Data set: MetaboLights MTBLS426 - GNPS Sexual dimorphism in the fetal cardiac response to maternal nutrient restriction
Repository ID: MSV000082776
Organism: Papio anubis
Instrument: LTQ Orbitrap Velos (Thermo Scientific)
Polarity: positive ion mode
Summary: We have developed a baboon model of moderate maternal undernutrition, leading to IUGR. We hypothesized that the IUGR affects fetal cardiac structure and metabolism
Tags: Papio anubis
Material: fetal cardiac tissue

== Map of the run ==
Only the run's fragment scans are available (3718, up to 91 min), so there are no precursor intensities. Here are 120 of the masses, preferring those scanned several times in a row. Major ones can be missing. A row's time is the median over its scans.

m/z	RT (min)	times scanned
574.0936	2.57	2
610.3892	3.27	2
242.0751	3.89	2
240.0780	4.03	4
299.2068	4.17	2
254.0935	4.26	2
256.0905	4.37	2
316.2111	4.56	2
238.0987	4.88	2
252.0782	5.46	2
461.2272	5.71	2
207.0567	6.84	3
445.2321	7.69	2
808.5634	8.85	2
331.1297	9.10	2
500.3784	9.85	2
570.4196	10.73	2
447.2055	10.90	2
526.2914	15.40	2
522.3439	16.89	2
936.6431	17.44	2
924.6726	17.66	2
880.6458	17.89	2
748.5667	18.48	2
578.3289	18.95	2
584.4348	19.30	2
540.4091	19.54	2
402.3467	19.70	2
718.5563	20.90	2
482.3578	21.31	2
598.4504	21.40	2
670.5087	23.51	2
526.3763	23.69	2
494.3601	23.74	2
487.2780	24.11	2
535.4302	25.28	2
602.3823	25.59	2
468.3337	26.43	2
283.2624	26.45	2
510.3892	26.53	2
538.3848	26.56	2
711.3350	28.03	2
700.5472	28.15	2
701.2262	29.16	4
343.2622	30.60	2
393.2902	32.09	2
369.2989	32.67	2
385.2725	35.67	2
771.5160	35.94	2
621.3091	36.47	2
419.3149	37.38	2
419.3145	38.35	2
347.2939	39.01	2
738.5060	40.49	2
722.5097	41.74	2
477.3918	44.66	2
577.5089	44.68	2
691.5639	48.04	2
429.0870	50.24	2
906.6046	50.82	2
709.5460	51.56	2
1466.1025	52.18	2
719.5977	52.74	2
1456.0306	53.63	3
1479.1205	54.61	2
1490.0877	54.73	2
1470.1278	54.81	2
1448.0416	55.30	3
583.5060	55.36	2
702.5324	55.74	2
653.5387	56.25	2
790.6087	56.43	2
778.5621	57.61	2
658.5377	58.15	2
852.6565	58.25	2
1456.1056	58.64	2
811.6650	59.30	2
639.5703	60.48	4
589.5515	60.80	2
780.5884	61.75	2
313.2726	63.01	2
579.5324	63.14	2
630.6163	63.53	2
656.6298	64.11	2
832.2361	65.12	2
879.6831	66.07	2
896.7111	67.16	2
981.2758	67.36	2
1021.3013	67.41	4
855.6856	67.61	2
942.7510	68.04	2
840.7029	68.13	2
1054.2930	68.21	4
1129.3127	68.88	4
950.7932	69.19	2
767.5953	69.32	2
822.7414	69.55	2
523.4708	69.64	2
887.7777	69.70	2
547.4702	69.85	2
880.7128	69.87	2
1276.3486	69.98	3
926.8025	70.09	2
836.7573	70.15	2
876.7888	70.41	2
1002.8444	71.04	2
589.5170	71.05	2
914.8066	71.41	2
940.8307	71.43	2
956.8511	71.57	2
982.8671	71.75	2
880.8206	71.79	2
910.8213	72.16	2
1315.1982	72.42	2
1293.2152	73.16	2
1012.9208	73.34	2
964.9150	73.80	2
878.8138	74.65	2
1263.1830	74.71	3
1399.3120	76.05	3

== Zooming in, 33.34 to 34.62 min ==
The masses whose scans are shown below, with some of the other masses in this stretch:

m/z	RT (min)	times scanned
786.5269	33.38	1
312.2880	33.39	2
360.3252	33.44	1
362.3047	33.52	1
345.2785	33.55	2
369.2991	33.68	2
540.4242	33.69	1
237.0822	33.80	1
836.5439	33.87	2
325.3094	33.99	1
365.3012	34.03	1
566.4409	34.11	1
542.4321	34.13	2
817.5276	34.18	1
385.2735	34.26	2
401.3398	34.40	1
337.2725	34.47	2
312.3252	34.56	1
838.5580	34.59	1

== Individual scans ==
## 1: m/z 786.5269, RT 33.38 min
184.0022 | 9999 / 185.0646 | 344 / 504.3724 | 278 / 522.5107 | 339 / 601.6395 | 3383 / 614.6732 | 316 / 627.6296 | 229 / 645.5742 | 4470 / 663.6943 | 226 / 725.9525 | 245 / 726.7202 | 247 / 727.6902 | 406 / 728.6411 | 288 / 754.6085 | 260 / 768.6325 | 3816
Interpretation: Best ion formula, uncertain: C42H77NO10P+.

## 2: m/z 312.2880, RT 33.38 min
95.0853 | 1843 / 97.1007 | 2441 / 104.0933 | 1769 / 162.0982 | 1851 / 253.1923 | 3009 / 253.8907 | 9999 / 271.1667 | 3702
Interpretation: Small ions: 97.1007 C7H13+, 95.0853 C7H11+.

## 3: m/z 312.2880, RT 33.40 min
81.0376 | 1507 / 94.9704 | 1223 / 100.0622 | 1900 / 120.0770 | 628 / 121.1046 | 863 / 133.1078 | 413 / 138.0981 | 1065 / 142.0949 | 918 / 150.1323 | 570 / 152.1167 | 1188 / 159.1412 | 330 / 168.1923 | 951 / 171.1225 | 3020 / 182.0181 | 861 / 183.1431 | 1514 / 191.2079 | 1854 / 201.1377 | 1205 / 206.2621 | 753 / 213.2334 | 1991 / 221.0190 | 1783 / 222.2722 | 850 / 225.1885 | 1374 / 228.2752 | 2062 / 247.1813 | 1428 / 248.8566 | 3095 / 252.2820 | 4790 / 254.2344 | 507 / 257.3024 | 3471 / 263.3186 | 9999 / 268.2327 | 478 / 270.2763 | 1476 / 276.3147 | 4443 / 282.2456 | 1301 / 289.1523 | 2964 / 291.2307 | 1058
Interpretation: Best ion formula, uncertain: C19H38NO2+. Some main peaks are unassigned, so the spectrum may be mixed.

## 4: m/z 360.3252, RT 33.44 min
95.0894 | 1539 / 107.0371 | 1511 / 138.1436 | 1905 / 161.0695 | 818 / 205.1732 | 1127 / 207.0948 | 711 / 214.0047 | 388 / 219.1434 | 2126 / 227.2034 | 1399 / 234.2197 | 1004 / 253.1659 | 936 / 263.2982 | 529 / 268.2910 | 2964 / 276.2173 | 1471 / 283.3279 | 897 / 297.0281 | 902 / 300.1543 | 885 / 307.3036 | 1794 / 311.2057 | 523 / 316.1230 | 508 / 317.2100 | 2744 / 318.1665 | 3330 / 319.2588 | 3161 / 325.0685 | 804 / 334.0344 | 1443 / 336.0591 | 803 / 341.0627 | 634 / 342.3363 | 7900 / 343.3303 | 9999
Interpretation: Composition C24H42NO+; not identified further. This scan alone may not settle the call. Some main peaks are unassigned, so the spectrum may be mixed.

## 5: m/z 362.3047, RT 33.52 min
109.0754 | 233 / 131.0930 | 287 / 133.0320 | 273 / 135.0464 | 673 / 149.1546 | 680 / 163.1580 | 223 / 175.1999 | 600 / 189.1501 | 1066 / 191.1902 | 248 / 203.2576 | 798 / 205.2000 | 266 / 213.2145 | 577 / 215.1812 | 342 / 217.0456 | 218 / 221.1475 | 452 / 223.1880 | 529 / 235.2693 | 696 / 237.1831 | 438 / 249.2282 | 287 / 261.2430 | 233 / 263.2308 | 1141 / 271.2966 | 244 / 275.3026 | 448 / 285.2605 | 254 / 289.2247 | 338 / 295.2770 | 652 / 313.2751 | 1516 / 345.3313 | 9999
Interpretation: Best ion formula, uncertain: C23H40NO2+. Some main peaks are unassigned, so the spectrum may be mixed.

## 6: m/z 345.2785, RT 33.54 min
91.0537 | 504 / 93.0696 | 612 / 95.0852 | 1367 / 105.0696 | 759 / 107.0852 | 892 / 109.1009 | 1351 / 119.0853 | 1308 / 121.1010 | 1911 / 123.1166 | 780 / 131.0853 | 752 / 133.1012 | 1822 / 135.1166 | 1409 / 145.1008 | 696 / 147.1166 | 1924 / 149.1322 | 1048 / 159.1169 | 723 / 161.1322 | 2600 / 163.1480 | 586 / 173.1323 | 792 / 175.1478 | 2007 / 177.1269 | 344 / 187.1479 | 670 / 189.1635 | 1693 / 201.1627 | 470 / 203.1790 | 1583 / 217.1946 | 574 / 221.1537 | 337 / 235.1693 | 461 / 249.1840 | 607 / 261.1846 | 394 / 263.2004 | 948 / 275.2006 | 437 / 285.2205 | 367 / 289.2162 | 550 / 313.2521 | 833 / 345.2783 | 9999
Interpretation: Tentatively the lipid FA 22:4;O methyl ester (C23H38O3, [M+H-H2O]+). (p = 0.56).
Peaks:
  m/z 345.2783 C23H37O2+ precursor
  m/z 313.2521 C22H33O+ (CH4O lost)
  m/z 289.2162 C19H29O2+ (C4H8 lost)
  m/z 285.2205 C20H29O+ (C3H8O lost)
  m/z 275.2006 C18H27O2+ (C5H10 lost)
  m/z 263.2004 C17H27O2+ (C6H10 lost)
  m/z 261.1846 C17H25O2+ (C6H12 lost)
  m/z 249.1840 C16H25O2+ (C7H12 lost)
  m/z 235.1693 C15H23O2+
  m/z 221.1537 C14H21O2+
  m/z 217.1946 C16H25+
  m/z 203.1790 C15H23+
  m/z 201.1627 C15H21+
  m/z 189.1635 C14H21+
  m/z 187.1479 C14H19+
  m/z 177.1269 C12H17O+
  m/z 175.1478 C13H19+
  m/z 173.1323 C13H17+
  m/z 163.1480 C12H19+
  m/z 161.1322 C12H17+
  m/z 159.1169 C12H15+
  m/z 149.1322 C11H17+
  m/z 147.1166 C11H15+
  m/z 145.1008 C11H13+
  m/z 135.1166 C10H15+
  m/z 133.1012 C10H13+
  m/z 131.0853 C10H11+
  m/z 123.1166 C9H15+
  m/z 121.1010 C9H13+
  m/z 119.0853 C9H11+
  m/z 109.1009 C8H13+
  m/z 107.0852 C8H11+
  m/z 105.0696 C8H9+
  m/z 95.0852 C7H11+
  m/z 93.0696 C7H9+
  m/z 91.0537 C7H7+

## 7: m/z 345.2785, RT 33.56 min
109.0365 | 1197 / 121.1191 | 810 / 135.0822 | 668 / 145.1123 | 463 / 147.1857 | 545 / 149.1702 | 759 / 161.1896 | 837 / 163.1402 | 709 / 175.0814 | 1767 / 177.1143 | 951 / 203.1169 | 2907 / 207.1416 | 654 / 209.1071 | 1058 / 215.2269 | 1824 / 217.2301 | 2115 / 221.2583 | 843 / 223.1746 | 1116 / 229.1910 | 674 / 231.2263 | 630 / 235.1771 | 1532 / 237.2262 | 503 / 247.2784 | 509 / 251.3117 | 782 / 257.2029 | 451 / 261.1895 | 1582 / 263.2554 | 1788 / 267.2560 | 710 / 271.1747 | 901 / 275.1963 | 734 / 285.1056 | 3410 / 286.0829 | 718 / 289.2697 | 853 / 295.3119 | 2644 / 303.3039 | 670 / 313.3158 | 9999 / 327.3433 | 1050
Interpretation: Composition C23H37O2+; not identified further. This scan alone may not settle the call. Some main peaks are unassigned, so the spectrum may be mixed.

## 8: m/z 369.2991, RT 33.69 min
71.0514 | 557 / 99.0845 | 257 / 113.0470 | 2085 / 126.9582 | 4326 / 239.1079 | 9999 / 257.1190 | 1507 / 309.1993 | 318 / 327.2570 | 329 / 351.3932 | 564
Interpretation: Composition C22H41O4+; not identified further. This scan alone may not settle the call. Some main peaks are unassigned, so the spectrum may be mixed.

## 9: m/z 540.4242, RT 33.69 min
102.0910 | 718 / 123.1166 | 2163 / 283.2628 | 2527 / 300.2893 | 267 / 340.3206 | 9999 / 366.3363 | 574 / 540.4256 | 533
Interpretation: Ion C31H58NO6+, likely [M+H]+ of C31H57NO6; structure open. (p = 0.92). Class: Fatty Acyls.
Peaks:
  m/z 540.4256 C31H58NO6+ precursor
  m/z 366.3363 C23H44NO2+
  m/z 340.3206 C21H42NO2+
  m/z 283.2628 C18H35O2+
  m/z 123.1166 C9H15+
  m/z 102.0910 C5H12NO+
Possible structures for C31H57NO6 [M+H]+ (probability):
  CCCCCCCCCCCCCCCC(=O)OCCN1C(C)(C)CC(OC(=O)CCC(=O)O)CC1(C)C (in silico): 0.22
  not listed: 0.78

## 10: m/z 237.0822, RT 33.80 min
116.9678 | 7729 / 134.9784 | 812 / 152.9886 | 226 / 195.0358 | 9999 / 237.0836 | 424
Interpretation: Likely inorganic or metal-containing ion. (p = 0.93)

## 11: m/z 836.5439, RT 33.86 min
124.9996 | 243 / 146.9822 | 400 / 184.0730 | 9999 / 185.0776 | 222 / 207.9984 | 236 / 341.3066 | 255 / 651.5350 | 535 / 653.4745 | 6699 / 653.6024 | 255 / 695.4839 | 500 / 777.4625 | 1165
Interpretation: Tentatively CCCc1oc(CCCCCCCCC(=O)OCC(COP(=O)([O-])OCC[N+](C)(C)C)OC(=O)CCCC=CCC=CCC=CCC=CCCCCCO)c(C)c1C or a related isomer (C46H78NO10P, [M+H]+). (p = 0.51).
Peaks:
  m/z 184.0730 C5H15NO4P+

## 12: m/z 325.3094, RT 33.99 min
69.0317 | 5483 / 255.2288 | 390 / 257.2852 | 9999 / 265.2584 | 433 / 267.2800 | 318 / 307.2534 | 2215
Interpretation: Best ion formula, uncertain: C21H41O2+. This scan alone may not settle the call.

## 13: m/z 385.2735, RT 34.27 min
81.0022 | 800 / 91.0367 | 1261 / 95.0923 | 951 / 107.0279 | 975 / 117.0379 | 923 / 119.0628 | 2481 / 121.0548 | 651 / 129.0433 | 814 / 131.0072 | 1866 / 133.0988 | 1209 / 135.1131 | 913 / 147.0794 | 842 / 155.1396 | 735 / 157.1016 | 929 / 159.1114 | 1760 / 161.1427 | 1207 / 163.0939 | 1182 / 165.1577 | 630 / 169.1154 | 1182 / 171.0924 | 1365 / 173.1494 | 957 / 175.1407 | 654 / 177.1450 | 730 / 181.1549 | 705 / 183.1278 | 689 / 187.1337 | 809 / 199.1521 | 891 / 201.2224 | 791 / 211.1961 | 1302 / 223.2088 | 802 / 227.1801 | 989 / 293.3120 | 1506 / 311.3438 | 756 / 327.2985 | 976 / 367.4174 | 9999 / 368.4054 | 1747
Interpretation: Composition C25H37O3+; not identified further. This scan alone may not settle the call. Some main peaks are unassigned, so the spectrum may be mixed.

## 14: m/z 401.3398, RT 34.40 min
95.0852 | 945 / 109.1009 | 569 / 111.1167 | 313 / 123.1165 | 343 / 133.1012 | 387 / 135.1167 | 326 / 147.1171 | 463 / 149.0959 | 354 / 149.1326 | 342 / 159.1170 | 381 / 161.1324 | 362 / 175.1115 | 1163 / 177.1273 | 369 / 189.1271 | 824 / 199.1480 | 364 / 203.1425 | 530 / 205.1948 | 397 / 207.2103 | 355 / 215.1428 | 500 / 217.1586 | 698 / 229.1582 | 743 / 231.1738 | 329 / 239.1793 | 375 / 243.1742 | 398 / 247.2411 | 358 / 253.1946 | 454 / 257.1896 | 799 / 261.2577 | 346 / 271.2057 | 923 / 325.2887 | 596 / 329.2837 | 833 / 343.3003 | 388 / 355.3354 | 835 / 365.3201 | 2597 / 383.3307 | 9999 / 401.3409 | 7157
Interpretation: Composition C27H45O2+; not identified further. (p = 1.00). Class: Steroids and steroid derivatives.
Peaks:
  m/z 401.3409 C27H45O2+ precursor
  m/z 383.3307 C27H43O+ (H2O lost)
  m/z 365.3201 C27H41+ (2 H2O lost)
  m/z 355.3354 C26H43+ (CH2O2 lost)
  m/z 329.2837 C23H37O+ (C4H8O lost)
  m/z 325.2887 C24H37+ (C3H8O2 lost)
  m/z 271.2057 C19H27O+
  m/z 257.1896 C18H25O+
  m/z 229.1582 C16H21O+
  m/z 217.1586 C15H21O+
  m/z 215.1428 C15H19O+
  m/z 203.1425 C14H19O+
  m/z 189.1271 C13H17O+
  m/z 175.1115 C12H15O+
  m/z 147.1171 C11H15+
  m/z 109.1009 C8H13+
  m/z 95.0852 C7H11+

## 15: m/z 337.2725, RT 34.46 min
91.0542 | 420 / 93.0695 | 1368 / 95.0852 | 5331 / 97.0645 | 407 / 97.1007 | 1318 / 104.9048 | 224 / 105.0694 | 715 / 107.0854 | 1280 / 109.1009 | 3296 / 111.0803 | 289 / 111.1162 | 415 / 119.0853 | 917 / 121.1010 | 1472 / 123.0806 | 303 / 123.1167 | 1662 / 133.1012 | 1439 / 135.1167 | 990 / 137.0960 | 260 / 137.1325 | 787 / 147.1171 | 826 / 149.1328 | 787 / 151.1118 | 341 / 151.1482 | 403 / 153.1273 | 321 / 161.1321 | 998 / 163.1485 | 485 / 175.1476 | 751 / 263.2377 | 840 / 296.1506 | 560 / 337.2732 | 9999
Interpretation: Likely the lipid MG 18:2 (C21H38O4, [M+H-H2O]+). (p = 0.71).
Peaks:
  m/z 337.2732 C21H37O3+ precursor
  m/z 263.2377 C18H31O+ (C3H6O2 lost)
  m/z 175.1476 C13H19+
  m/z 163.1485 C12H19+
  m/z 161.1321 C12H17+
  m/z 153.1273 C10H17O+
  m/z 151.1482 C11H19+
  m/z 151.1118 C10H15O+
  m/z 149.1328 C11H17+
  m/z 147.1171 C11H15+
  m/z 137.1325 C10H17+
  m/z 137.0960 C9H13O+
  m/z 135.1167 C10H15+
  m/z 133.1012 C10H13+
  m/z 123.1167 C9H15+
  m/z 123.0806 C8H11O+
  m/z 121.1010 C9H13+
  m/z 119.0853 C9H11+
  m/z 111.1162 C8H15+
  m/z 111.0803 C7H11O+
  m/z 109.1009 C8H13+
  m/z 107.0854 C8H11+
  m/z 105.0694 C8H9+
  m/z 97.1007 C7H13+
  m/z 97.0645 C6H9O+
  m/z 95.0852 C7H11+
  m/z 93.0695 C7H9+
  m/z 91.0542 C7H7+

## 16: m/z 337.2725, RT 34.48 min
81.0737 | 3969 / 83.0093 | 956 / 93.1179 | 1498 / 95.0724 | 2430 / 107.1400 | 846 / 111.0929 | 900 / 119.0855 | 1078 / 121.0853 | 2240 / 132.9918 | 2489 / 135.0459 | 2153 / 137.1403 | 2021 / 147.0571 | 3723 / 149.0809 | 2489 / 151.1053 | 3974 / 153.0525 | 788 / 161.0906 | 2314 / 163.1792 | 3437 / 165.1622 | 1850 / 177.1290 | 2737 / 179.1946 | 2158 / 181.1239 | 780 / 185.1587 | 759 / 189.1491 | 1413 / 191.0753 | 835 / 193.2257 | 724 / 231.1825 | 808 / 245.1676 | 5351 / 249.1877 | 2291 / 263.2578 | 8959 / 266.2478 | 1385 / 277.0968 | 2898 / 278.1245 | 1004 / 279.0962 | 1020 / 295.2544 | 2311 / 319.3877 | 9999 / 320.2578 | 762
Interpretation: Best ion formula, uncertain: C21H37O3+. Some main peaks are unassigned, so the spectrum may be mixed.

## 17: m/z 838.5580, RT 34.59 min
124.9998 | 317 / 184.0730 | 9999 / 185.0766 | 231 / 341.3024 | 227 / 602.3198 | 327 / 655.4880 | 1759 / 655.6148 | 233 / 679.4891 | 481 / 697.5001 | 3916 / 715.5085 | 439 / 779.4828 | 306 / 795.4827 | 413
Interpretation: Best ion formula, uncertain: C46H81NO10P+. (p = 0.53).
Peaks:
  m/z 715.5085 C43H72O6P+
  m/z 655.4880 C34H72O9P+
  m/z 184.0730 C5H15NO4P+

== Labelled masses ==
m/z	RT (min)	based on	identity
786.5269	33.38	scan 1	tentatively C42H77NO10P+
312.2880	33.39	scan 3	tentatively C19H38NO2+ (the spectrum may be mixed)
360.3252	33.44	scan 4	probably C24H42NO+ (the spectrum may be mixed)
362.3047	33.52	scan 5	tentatively C23H40NO2+ (the spectrum may be mixed)
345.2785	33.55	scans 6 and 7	tentatively FA 22:4;O methyl ester, C23H38O3 [M+H-H2O]+
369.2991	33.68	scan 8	probably C22H41O4+ (the spectrum may be mixed)
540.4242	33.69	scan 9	probably C31H57NO6 [M+H]+
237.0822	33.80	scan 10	probably an inorganic or metal-containing ion
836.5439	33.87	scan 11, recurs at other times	tentatively CCCc1oc(CCCCCCCCC(=O)OCC(COP(=O)([O-])OCC[N+](C)(C)C)OC(=O)CCCC=CCC=CCC=CCC=CCCCCCO)c(C)c1C or an isomer, C46H78NO10P [M+H]+ (perhaps background, or a peak's tail)
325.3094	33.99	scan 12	tentatively C21H41O2+
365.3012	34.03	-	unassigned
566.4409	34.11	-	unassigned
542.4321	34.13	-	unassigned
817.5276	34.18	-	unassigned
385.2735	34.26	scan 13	probably C25H37O3+ (the spectrum may be mixed)
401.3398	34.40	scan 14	C27H45O2+
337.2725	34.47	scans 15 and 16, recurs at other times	likely MG 18:2, C21H38O4 [M+H-H2O]+ (perhaps background, or a peak's tail)
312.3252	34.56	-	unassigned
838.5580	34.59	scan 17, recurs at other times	tentatively C46H81NO10P+ (perhaps background, or a peak's tail)